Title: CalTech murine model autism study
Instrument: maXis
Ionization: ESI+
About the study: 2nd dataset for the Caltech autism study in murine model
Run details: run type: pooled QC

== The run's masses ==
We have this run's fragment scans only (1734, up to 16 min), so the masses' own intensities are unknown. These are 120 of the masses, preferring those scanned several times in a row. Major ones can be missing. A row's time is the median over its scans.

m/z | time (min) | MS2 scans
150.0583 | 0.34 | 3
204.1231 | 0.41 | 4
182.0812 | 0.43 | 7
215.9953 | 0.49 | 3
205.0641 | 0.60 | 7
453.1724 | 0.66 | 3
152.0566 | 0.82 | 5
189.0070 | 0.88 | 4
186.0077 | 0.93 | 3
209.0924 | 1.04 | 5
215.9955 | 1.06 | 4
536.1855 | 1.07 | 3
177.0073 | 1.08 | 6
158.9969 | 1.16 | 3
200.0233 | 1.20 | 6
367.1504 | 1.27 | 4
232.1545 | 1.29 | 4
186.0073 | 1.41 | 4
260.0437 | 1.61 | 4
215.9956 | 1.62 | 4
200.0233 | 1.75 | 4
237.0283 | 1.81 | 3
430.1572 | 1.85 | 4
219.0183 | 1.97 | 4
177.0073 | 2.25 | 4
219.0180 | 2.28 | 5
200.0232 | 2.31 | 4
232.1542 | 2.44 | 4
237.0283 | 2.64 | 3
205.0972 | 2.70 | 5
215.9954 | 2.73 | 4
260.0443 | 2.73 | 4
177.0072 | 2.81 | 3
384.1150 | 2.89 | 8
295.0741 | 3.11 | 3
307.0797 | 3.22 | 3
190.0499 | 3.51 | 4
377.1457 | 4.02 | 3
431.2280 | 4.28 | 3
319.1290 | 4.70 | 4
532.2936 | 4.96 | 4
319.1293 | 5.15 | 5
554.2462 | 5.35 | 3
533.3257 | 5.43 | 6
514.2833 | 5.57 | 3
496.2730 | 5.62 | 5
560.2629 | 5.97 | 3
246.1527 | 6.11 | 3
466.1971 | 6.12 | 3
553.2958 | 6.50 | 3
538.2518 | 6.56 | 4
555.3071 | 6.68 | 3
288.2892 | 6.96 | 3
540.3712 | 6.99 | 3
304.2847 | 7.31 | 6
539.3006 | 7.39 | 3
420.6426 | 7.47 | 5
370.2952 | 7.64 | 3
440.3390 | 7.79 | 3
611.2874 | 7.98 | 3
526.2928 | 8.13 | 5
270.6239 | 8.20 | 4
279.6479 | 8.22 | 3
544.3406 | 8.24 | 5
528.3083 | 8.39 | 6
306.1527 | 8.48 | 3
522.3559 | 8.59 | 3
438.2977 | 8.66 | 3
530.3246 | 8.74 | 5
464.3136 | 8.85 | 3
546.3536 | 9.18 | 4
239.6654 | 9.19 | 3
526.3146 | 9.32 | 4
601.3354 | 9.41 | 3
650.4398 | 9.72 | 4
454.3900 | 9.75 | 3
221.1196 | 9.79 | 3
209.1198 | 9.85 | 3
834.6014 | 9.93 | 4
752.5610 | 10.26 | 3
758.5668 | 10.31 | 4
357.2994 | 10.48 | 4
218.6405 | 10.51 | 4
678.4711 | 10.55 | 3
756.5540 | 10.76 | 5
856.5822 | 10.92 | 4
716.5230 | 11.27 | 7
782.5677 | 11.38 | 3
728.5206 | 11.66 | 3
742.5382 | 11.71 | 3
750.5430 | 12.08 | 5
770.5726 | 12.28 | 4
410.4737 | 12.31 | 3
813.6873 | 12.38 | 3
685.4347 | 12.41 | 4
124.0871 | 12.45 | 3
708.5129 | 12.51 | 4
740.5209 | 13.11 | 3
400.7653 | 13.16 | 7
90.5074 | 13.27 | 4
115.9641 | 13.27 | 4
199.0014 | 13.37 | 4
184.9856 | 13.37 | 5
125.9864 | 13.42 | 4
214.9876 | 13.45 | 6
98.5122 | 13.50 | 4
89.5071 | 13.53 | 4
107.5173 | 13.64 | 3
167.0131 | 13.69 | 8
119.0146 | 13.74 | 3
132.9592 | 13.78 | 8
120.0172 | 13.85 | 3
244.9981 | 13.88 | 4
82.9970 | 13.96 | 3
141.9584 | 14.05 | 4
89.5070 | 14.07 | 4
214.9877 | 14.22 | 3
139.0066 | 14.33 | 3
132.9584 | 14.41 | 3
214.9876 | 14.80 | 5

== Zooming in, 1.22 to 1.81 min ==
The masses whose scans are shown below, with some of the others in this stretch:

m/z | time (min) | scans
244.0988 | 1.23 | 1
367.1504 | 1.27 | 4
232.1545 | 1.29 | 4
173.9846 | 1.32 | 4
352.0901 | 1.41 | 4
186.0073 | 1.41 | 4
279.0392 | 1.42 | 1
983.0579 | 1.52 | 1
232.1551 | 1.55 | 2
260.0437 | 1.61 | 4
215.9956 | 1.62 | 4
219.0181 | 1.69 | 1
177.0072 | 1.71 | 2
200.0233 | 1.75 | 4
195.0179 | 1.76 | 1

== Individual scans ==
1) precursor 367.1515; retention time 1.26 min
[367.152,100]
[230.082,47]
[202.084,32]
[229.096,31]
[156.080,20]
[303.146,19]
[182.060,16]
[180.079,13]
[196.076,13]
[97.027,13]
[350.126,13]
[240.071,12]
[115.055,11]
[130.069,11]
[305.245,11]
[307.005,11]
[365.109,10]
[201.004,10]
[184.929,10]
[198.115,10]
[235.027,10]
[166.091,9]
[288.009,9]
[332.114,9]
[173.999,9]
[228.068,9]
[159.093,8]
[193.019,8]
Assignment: Mass differences fit NH3 to 350.126, H2O + NH3 to 332.114.

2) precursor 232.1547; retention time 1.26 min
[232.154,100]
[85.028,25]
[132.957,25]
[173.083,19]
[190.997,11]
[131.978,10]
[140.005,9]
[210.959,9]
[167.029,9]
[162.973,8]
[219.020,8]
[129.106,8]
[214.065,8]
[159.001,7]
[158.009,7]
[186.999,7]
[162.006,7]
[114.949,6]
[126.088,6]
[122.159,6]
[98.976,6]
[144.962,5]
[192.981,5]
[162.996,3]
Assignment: Composition C11H22NO4+; not identified further. A better scan would help confirm this.

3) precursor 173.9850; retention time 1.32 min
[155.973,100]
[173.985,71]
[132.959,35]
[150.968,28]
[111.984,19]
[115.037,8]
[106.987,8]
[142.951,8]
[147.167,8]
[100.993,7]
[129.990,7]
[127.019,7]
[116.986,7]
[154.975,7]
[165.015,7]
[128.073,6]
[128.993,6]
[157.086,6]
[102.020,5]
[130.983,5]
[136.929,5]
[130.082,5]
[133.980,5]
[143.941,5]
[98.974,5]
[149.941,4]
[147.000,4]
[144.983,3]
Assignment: Likely inorganic or metal-containing ion.

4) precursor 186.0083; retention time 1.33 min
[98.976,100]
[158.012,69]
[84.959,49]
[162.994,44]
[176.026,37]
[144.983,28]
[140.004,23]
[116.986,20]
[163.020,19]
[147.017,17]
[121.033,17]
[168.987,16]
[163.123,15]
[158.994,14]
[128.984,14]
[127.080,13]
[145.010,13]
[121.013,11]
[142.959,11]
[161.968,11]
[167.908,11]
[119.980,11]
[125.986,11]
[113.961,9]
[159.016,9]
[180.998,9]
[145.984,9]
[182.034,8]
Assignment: Likely calcium adduct ion: CaC6H7N2ONa+.

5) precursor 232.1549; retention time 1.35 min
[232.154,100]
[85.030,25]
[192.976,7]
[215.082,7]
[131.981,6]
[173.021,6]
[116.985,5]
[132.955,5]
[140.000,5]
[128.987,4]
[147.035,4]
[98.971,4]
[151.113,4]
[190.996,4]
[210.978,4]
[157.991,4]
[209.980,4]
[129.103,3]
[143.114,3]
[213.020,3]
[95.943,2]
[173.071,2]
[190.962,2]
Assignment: Composition C11H22NO4+; not identified further. A better scan would help confirm this.

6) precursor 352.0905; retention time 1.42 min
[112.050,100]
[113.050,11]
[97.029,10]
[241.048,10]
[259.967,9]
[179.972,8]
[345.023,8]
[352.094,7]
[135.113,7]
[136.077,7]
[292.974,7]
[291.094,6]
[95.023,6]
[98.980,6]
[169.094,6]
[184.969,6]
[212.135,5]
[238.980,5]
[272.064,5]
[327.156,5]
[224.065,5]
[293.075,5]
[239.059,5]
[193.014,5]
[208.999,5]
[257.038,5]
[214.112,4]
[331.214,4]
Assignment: Tentative composition C11H19N3O8P+.
Peaks:
  95.023 = C4H3N2O+
  97.029 = C5H5O2+
  112.050 = C4H6N3O+
  135.113 = C5H15N2O2+
  208.999 = C9H6O4P+
  239.059 = C10H12N2O3P+
  241.048 = C7H14O7P+
  272.064 = C6H15N3O7P+ loss of C5H4O
  352.094 = C11H19N3O8P+ precursor
Possible structures for C11H18N3O8P [M+H]+ (probability):
  CCOP(=O)(O)OCC1OC(n2ccc(N)nc2=O)C(O)C1O 26%
  COP(=O)(OC)OCC1OC(n2ccc(N)nc2=O)C(O)C1O 7%
  CCOC1C(O)C(COP(=O)(O)O)OC1n1ccc(N)nc1=O 5%
  something else 62%

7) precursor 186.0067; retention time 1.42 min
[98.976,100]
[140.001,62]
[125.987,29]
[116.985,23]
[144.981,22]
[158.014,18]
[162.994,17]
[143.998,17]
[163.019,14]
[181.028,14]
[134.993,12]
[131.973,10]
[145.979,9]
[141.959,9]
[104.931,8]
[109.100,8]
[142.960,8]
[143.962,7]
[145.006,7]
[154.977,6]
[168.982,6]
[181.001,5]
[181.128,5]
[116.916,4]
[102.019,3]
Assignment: Likely calcium adduct ion: CaC6H7N2ONa+.

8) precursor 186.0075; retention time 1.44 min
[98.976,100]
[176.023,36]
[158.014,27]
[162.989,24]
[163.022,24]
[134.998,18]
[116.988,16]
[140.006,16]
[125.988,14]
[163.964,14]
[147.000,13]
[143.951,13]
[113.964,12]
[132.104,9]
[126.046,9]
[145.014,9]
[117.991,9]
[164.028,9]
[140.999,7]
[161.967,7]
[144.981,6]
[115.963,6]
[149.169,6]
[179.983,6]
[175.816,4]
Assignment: Likely calcium adduct ion: CaC6H7N2ONa+. A better scan would help confirm this.

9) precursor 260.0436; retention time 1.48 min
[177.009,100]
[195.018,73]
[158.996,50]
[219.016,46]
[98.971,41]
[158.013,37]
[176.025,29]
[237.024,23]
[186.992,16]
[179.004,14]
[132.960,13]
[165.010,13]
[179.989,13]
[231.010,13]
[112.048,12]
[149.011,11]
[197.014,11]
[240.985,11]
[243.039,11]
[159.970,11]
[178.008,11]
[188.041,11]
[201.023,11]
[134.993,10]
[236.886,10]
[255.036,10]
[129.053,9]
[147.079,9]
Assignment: Likely calcium adduct ion: CaC8H14NO6+. A better scan would help confirm this.

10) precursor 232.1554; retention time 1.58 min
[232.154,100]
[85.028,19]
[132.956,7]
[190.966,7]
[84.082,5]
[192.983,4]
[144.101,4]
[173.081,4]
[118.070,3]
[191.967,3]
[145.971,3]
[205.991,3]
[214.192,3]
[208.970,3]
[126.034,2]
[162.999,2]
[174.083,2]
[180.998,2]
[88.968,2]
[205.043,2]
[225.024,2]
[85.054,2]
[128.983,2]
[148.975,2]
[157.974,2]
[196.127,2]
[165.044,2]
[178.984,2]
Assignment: Lipid: CAR 4:0 (C11H21NO4, [M+H]+).
Peaks:
  84.082 = C5H10N+
  85.028 = C4H5O2+
  144.101 = C7H14NO2+ loss of C4H8O2
  173.081 = C8H13O4+ loss of C3H9N
  232.154 = C11H22NO4+ precursor

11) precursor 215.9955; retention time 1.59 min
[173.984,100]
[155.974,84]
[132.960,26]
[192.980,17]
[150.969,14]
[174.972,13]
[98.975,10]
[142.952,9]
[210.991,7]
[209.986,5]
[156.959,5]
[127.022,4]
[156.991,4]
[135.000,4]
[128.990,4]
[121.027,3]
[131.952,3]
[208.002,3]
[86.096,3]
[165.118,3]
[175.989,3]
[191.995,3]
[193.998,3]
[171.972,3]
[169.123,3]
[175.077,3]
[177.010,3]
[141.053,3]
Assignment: Likely inorganic or metal-containing ion.

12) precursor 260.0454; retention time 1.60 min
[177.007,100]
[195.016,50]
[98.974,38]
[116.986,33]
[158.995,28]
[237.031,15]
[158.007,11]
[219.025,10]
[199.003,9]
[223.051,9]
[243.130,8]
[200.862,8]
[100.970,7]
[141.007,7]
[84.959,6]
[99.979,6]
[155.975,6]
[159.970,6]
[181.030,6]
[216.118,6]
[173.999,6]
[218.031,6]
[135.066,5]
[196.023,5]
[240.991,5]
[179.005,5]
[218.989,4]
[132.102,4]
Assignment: Likely calcium adduct ion: CaC8H14NO6+.

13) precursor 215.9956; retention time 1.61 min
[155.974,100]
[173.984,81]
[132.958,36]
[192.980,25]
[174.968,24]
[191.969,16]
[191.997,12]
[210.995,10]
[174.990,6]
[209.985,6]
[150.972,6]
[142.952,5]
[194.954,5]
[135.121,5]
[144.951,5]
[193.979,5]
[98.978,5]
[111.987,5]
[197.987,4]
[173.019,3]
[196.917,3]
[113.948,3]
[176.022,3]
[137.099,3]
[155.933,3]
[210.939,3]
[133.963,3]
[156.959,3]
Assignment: Likely inorganic or metal-containing ion.

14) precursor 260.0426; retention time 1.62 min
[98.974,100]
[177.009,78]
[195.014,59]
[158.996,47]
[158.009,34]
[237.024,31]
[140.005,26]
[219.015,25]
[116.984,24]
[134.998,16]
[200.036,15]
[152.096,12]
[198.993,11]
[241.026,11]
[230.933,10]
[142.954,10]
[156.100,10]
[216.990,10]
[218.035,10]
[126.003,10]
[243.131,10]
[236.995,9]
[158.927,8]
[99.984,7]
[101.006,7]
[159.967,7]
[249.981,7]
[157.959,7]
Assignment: Likely calcium adduct ion: CaC8H14NO6+.

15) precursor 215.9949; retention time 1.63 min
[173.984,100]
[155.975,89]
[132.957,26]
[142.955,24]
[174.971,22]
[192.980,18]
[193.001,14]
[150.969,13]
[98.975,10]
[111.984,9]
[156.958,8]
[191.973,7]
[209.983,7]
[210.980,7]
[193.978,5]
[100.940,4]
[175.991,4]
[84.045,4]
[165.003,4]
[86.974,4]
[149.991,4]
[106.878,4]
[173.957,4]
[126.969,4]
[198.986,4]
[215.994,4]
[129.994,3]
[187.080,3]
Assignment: Likely inorganic or metal-containing ion.

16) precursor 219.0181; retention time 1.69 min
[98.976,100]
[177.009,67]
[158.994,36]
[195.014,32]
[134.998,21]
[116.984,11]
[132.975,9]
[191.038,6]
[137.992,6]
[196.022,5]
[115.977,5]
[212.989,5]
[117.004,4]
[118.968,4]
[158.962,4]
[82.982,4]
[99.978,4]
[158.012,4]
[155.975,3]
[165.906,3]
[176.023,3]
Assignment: Likely metal adduct ion.

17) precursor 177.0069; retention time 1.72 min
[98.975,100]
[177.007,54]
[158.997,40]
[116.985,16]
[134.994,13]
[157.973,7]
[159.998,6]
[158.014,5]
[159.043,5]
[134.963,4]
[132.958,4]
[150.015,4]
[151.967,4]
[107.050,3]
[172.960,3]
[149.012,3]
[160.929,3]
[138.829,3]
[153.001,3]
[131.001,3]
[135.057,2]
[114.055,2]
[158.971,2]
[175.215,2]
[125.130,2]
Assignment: Likely inorganic or metal-containing ion.

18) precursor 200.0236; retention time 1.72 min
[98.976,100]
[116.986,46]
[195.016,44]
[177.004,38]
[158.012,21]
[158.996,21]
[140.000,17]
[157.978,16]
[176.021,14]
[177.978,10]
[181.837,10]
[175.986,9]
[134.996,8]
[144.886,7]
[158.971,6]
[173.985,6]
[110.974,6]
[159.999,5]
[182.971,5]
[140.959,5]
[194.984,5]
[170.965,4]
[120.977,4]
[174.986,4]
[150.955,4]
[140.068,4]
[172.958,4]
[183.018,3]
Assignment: Likely calcium adduct ion: CaC6H10NO4+.

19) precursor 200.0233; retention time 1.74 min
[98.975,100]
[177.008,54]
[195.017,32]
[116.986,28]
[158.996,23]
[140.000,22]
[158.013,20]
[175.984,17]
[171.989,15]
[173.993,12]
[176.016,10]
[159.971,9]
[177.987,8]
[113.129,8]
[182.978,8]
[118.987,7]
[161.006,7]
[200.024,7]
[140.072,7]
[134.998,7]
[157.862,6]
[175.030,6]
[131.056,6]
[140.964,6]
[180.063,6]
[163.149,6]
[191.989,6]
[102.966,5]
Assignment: Likely calcium adduct ion: CaC6H10NO4+.

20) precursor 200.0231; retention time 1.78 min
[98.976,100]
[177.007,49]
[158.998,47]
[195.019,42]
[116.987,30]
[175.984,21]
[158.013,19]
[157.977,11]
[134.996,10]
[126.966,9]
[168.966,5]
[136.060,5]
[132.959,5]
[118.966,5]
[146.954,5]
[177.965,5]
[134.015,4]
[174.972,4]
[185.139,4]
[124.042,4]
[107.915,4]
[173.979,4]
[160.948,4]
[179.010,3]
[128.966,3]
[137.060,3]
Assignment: Likely calcium adduct ion: CaC6H10NO4+.

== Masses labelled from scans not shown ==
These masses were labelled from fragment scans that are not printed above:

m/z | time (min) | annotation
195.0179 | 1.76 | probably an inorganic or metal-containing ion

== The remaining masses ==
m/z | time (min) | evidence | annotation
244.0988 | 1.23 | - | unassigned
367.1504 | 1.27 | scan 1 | unassigned
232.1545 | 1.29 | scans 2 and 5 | probably C11H22NO4+
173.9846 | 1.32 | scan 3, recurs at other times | probably an inorganic or metal-containing ion (perhaps background, or a peak's tail)
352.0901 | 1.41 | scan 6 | tentatively C11H19N3O8P+
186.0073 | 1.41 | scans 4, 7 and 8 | probably a calcium adduct ion
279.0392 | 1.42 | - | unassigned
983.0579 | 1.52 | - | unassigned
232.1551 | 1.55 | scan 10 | CAR 4:0, C11H21NO4 [M+H]+
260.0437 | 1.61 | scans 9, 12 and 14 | probably a calcium adduct ion
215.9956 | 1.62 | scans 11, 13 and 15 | probably an inorganic or metal-containing ion
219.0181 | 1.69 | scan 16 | probably a metal adduct ion
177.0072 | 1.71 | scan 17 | probably an inorganic or metal-containing ion
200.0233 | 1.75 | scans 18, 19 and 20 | probably a calcium adduct ion